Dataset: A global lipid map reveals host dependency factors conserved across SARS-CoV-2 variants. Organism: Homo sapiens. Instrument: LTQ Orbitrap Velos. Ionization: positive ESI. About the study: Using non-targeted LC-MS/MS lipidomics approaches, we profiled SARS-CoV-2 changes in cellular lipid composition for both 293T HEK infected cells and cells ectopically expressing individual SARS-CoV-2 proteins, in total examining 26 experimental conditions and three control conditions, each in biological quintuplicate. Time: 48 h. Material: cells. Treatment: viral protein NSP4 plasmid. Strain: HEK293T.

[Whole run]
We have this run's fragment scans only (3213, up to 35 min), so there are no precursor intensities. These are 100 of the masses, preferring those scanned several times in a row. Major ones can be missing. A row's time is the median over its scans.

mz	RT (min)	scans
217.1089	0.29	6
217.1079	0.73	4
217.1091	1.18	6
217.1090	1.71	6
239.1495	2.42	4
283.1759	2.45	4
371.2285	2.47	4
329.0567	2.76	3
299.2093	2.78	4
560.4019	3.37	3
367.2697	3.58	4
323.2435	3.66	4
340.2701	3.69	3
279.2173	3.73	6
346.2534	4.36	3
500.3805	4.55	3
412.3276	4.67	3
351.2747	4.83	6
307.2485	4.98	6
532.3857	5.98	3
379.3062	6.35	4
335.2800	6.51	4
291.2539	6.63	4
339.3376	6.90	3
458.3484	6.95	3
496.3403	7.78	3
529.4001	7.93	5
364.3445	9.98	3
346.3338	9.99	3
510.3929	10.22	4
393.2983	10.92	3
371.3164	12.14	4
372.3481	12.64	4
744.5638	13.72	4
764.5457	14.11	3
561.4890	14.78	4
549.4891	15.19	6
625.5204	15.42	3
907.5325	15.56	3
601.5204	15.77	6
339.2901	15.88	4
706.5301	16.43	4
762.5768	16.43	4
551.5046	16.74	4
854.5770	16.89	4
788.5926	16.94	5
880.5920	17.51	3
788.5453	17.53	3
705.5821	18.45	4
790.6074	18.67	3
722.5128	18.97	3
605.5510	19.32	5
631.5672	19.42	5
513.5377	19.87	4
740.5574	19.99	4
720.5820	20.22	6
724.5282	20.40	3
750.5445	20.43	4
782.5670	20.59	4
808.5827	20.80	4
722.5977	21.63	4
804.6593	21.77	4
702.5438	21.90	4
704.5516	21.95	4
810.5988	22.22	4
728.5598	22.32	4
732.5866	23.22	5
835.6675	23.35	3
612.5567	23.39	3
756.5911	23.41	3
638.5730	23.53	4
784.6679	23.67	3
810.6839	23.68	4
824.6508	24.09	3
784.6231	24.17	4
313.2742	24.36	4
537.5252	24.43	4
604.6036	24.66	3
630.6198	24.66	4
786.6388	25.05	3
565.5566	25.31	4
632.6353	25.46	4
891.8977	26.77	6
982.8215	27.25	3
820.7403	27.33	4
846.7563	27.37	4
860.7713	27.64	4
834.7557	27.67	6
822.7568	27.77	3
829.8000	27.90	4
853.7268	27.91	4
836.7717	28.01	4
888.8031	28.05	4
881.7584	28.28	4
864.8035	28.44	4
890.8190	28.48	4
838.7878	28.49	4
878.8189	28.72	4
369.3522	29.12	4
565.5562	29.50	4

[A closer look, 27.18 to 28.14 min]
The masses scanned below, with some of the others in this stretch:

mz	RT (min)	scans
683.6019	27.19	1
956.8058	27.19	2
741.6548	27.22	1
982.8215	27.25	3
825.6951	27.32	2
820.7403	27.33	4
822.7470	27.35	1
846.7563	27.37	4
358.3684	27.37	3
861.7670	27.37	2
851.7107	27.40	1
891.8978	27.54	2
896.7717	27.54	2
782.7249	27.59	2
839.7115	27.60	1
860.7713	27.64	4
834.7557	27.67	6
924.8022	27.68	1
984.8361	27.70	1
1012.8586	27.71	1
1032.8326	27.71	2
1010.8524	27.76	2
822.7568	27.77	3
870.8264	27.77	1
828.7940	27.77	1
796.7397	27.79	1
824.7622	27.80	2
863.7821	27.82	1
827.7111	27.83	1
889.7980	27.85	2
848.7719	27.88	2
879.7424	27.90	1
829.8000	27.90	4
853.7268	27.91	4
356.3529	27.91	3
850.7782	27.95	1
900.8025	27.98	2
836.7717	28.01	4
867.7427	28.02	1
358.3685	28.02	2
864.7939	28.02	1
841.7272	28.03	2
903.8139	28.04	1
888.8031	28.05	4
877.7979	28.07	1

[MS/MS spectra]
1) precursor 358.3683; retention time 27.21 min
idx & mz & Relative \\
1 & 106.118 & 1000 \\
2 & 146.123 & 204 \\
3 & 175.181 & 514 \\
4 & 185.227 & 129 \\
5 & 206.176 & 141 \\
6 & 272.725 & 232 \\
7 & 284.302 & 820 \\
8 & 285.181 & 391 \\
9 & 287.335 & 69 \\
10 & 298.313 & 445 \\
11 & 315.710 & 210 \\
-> Best ion formula, uncertain: C22H48NO2+. Some main peaks are unassigned, so the spectrum may be mixed.

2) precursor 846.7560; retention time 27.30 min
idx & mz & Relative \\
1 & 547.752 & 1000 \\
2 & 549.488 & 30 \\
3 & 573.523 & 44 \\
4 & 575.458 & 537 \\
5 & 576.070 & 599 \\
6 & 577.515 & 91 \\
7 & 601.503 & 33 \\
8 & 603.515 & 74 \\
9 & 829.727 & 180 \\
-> Best ion formula, uncertain: C53H100NO6+.

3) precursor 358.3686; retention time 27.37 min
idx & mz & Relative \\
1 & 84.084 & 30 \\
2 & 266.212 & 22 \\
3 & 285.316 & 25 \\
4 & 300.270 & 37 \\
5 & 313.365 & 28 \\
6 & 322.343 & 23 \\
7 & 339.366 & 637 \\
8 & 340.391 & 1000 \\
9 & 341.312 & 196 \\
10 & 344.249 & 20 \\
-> The ion is C22H48NO2+. This scan alone may not settle the call. Some main peaks are unassigned, so the spectrum may be mixed.

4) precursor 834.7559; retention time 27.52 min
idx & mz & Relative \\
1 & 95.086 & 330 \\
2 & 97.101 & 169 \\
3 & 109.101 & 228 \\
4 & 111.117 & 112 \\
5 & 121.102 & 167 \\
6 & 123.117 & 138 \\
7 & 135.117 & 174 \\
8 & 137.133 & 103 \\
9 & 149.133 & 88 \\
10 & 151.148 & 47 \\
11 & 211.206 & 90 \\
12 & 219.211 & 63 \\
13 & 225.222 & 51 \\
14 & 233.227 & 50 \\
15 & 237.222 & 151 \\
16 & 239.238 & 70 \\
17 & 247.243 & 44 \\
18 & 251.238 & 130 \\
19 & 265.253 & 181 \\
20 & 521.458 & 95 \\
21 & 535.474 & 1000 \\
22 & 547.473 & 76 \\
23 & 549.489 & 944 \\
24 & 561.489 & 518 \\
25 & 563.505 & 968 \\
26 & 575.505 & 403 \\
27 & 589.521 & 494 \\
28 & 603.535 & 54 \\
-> [M+NH4]+ of TG 49:2, C52H96O6 (rule-based lipid annotation).
Fragment ions: 603.535 C39H71O4+; 589.521 C38H69O4+; 575.505 C37H67O4+; 563.505 C36H67O4+; 561.489 C36H65O4+; 549.489 C35H65O4+; 547.473 C35H63O4+; 535.474 C34H63O4+; 521.458 C33H61O4+; 265.253 C18H33O+; 251.238 C17H31O+; 247.243 C18H31+; 239.238 C16H31O+; 237.222 C16H29O+; 233.227 C17H29+; 225.222 C15H29O+; 219.211 C16H27+; 211.206 C14H27O+; 151.148 C11H19+; 149.133 C11H17+; 137.133 C10H17+; 135.117 C10H15+; 123.117 C9H15+; 121.102 C9H13+; 111.117 C8H15+; 109.101 C8H13+; 97.101 C7H13+; 95.086 C7H11+

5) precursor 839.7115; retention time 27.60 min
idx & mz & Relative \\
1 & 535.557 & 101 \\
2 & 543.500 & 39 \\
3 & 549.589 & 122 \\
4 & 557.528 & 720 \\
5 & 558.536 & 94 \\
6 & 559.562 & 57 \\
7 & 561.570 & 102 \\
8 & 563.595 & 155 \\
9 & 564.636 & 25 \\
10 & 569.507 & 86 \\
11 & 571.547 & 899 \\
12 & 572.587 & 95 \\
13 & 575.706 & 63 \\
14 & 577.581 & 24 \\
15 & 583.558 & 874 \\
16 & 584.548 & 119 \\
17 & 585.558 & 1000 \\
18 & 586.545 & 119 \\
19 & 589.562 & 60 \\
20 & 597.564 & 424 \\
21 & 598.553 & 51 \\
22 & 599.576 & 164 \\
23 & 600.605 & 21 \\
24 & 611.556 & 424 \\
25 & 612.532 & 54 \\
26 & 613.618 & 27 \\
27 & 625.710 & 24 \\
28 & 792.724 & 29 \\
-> Comes out with scan 4, and the two masses fit one molecule, C52H96O6, as [M+NH4]+ there and [M+Na]+ here. That would make the ion C52H96NaO6+.
Fragment ions: 585.558 C38H74NaO2+; 571.547 C39H71O2+; 557.528 C36H70NaO2+

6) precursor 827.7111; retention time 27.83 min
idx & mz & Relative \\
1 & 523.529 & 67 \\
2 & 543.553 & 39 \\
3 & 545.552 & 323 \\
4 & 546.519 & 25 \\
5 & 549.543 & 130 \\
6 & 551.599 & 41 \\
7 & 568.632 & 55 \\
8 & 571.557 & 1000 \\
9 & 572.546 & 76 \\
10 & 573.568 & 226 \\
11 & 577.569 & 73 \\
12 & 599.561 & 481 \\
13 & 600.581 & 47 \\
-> The ion is C51H96NaO6+. This scan alone may not settle the call.

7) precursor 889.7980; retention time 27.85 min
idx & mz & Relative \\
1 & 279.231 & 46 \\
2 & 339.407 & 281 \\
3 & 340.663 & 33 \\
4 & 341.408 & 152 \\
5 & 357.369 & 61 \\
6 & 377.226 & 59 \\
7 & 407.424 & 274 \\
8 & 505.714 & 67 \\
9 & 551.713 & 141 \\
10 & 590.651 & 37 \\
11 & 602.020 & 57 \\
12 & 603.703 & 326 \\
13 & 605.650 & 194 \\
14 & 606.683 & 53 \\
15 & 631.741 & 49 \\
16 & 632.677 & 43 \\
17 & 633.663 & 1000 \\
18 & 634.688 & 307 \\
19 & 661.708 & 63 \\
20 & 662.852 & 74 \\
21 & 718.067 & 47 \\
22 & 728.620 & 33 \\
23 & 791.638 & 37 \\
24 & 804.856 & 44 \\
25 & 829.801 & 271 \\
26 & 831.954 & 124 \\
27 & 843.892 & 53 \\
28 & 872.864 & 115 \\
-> Best ion formula, uncertain: C55H105N2O6+. Another ion of the same compound would help confirm this.

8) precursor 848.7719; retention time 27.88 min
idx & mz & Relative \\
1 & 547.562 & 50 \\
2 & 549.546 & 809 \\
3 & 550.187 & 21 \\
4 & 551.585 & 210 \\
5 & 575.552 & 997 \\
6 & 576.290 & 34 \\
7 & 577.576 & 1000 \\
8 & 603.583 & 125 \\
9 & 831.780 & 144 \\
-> Best ion formula, uncertain: C53H102NO6+. This scan alone may not settle the call.

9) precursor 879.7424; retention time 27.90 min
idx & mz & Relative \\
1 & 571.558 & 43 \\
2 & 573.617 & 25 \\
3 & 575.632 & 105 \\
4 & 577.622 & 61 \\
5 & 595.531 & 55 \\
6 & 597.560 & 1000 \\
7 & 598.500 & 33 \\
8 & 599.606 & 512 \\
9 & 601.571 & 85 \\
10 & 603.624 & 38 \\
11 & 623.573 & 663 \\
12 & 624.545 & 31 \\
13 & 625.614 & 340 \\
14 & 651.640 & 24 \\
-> C55H100NaO6+; most likely C55H100O6 as [M+Na]+. No structure assigned. (p = 0.91). Class: Glycerolipids. This scan alone may not settle the call.
Fragment ions: 625.614 C40H81O4+; 623.573 C41H76NaO2+; 595.531 C37H71O5+

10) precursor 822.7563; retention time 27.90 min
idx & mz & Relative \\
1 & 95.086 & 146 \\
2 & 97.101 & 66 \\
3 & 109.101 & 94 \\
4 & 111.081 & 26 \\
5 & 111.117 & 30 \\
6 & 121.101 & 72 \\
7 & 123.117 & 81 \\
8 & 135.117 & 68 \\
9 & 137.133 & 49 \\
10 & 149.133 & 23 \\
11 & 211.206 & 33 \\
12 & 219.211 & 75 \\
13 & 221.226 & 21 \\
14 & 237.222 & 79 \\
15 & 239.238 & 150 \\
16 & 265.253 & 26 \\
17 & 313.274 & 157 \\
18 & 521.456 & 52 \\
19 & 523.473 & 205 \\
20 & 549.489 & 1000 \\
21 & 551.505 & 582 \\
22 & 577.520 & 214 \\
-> Lipid: TG 48:1 (C51H96O6, [M+NH4]+).
Fragment ions: 577.520 C37H69O4+; 551.505 C35H67O4+; 549.489 C35H65O4+; 523.473 C33H63O4+; 521.456 C33H61O4+; 313.274 C19H37O3+; 239.238 C16H31O+; 237.222 C16H29O+; 219.211 C16H27+; 137.133 C10H17+; 135.117 C10H15+; 123.117 C9H15+; 121.101 C9H13+; 109.101 C8H13+; 97.101 C7H13+; 95.086 C7H11+

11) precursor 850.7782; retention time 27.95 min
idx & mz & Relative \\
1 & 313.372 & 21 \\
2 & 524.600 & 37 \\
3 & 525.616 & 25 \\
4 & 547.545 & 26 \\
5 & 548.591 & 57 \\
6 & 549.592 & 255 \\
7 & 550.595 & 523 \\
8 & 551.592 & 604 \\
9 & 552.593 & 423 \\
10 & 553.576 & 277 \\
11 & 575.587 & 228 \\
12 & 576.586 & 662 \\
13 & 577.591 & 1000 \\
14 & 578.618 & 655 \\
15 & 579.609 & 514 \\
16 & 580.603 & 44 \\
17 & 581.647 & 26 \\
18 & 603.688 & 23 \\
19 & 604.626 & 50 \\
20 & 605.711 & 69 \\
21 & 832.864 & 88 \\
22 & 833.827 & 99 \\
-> Best ion formula, uncertain: C53H102NO6+. The selected precursor is its M+2 isotope peak. (p = 0.68)

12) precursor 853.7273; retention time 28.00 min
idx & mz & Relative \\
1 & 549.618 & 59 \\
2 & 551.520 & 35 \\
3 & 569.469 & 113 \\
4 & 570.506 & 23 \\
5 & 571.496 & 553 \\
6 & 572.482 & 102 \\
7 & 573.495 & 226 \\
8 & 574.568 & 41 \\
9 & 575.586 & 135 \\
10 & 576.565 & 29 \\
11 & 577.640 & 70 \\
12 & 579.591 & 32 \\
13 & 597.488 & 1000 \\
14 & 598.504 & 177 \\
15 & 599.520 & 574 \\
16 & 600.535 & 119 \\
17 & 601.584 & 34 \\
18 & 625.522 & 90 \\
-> Best ion formula, uncertain: C55H97O6+.
Fragment ions: 625.522 C41H69O4+; 597.488 C39H65O4+; 572.482 C37H64O4+•; 571.496 C34H67O6+

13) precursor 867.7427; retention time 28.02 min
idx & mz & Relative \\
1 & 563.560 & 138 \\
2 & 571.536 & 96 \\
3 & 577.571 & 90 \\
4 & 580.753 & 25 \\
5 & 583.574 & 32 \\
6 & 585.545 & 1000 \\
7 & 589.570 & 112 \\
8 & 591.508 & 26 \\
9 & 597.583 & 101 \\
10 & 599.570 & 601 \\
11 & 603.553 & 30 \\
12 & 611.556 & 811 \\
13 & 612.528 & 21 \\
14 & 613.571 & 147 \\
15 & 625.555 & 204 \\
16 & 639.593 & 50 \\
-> The ion is C54H100NaO6+. This scan alone may not settle the call.

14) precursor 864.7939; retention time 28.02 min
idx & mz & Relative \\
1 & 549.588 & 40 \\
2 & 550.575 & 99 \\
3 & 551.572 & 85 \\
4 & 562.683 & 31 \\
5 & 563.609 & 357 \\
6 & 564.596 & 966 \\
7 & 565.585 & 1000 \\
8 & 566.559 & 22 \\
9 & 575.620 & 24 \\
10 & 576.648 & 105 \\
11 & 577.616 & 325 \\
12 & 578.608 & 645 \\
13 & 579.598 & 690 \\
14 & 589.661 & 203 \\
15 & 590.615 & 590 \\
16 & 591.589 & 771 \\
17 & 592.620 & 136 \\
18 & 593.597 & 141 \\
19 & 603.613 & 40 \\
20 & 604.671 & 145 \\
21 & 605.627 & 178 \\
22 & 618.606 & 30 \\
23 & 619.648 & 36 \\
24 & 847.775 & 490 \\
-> Best ion formula, uncertain: C54H104NO6+. The selected precursor is its M+2 isotope peak.

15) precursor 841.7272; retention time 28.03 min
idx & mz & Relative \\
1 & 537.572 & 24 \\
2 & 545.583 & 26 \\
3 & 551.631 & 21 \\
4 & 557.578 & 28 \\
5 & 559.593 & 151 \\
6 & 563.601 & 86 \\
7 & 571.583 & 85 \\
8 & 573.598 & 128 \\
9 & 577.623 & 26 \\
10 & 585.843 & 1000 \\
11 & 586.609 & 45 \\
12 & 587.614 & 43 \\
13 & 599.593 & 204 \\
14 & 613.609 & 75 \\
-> The ion is C52H98NaO6+. This scan alone may not settle the call. Some main peaks are unassigned, so the spectrum may be mixed.

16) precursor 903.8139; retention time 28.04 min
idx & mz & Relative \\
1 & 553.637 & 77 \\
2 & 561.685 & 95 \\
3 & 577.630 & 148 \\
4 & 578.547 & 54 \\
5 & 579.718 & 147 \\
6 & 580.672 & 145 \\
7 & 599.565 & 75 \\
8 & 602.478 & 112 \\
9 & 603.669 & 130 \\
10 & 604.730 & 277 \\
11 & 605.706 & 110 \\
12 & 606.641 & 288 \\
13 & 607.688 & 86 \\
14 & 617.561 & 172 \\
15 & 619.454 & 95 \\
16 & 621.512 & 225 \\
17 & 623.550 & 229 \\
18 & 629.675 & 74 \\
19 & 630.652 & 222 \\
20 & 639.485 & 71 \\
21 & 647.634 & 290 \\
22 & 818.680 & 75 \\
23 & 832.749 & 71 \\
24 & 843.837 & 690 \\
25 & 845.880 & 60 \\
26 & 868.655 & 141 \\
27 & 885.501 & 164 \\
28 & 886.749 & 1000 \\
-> Best ion formula, uncertain: C56H107N2O6+. Another ion of the same compound would help confirm this.

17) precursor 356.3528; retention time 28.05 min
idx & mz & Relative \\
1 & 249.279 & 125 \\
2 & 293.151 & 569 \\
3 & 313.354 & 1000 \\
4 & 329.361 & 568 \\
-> The ion is C22H46NO2+. Some main peaks are unassigned, so the spectrum may be mixed.

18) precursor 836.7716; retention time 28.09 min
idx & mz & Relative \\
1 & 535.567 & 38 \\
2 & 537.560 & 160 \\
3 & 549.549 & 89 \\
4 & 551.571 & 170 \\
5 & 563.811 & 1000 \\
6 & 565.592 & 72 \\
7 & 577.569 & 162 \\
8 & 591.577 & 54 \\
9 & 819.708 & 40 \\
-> Best ion formula, uncertain: C52H102NO6+. This scan alone may not settle the call. Some main peaks are unassigned, so the spectrum may be mixed.

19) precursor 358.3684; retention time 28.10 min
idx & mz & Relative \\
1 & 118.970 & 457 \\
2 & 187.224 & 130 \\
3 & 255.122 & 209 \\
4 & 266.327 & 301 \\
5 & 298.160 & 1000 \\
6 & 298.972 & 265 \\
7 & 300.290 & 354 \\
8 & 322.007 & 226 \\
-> The ion is C22H48NO2+.

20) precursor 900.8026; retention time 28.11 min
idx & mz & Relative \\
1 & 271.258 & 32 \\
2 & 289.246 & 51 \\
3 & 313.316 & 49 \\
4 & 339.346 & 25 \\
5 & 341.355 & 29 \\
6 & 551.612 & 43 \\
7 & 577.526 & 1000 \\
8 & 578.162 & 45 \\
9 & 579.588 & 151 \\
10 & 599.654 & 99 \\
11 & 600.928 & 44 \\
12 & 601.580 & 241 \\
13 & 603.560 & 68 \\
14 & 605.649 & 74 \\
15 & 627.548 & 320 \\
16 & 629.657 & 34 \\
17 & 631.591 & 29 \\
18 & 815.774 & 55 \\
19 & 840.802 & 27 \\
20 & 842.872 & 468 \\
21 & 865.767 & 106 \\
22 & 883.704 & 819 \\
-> The ion is C57H106NO6+.

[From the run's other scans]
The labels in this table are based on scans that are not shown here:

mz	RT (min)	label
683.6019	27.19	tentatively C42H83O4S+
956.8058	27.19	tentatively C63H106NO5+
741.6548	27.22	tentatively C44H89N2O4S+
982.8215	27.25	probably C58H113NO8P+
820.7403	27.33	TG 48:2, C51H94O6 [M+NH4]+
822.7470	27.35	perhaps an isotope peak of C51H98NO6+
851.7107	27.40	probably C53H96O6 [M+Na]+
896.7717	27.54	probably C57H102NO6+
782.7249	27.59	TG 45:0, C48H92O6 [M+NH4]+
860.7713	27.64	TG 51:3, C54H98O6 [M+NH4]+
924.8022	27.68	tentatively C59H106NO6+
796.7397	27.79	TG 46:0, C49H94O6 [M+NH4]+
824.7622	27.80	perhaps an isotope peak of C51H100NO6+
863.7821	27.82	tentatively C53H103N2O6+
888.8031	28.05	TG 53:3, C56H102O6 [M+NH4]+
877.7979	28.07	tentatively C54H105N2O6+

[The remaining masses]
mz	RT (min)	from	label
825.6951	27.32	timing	probably [M+Na]+ of the molecule that gives 820.7403 (TG 48:2)
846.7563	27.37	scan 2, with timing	probably [M+NH4]+ of the molecule that gives 851.7107 (C53H96O6)
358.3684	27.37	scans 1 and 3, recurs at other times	tentatively C22H48NO2+ (the spectrum may be mixed) (perhaps background, or a peak's tail)
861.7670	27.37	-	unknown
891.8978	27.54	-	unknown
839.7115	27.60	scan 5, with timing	probably [M+Na]+ of the molecule that gives 834.7557 (TG 49:2)
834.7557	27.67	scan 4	TG 49:2, C52H96O6 [M+NH4]+
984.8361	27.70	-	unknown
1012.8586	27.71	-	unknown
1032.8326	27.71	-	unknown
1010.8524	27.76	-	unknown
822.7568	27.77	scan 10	TG 48:1, C51H96O6 [M+NH4]+
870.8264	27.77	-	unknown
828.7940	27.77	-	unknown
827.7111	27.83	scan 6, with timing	probably [M+Na]+ of the molecule that gives 822.7568 (TG 48:1)
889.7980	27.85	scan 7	tentatively C55H105N2O6+
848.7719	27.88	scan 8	tentatively C53H102NO6+
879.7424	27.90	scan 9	probably C55H100O6 [M+Na]+
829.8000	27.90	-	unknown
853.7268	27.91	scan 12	tentatively C55H97O6+
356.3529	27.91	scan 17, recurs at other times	probably C22H46NO2+ (the spectrum may be mixed) (perhaps background, or a peak's tail)
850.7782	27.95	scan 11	perhaps an isotope peak of C53H102NO6+
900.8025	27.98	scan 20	probably C57H106NO6+
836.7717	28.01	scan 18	tentatively C52H102NO6+ (the spectrum may be mixed)
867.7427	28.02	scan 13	probably C54H100NaO6+
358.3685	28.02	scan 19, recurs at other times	probably C22H48NO2+ (perhaps background, or a peak's tail)
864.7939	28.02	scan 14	perhaps an isotope peak of C54H104NO6+
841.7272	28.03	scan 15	probably C52H98NaO6+ (the spectrum may be mixed)
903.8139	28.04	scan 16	tentatively C56H107N2O6+

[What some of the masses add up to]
- At 27.33 min, 2 masses probably come from one molecule, TG 48:2 (C51H94O6): 820.7403 [M+NH4]+ and 825.6951 [M+Na]+.
- At 27.40 min, 2 masses probably come from one molecule, C53H96O6: 851.7107 [M+Na]+ and 846.7563 [M+NH4]+.
- At 27.67 min, 2 masses probably come from one molecule, TG 49:2 (C52H96O6): 834.7557 [M+NH4]+ and 839.7115 [M+Na]+.
- At 27.77 min, 2 masses probably come from one molecule, TG 48:1 (C51H96O6): 822.7568 [M+NH4]+ and 827.7111 [M+Na]+.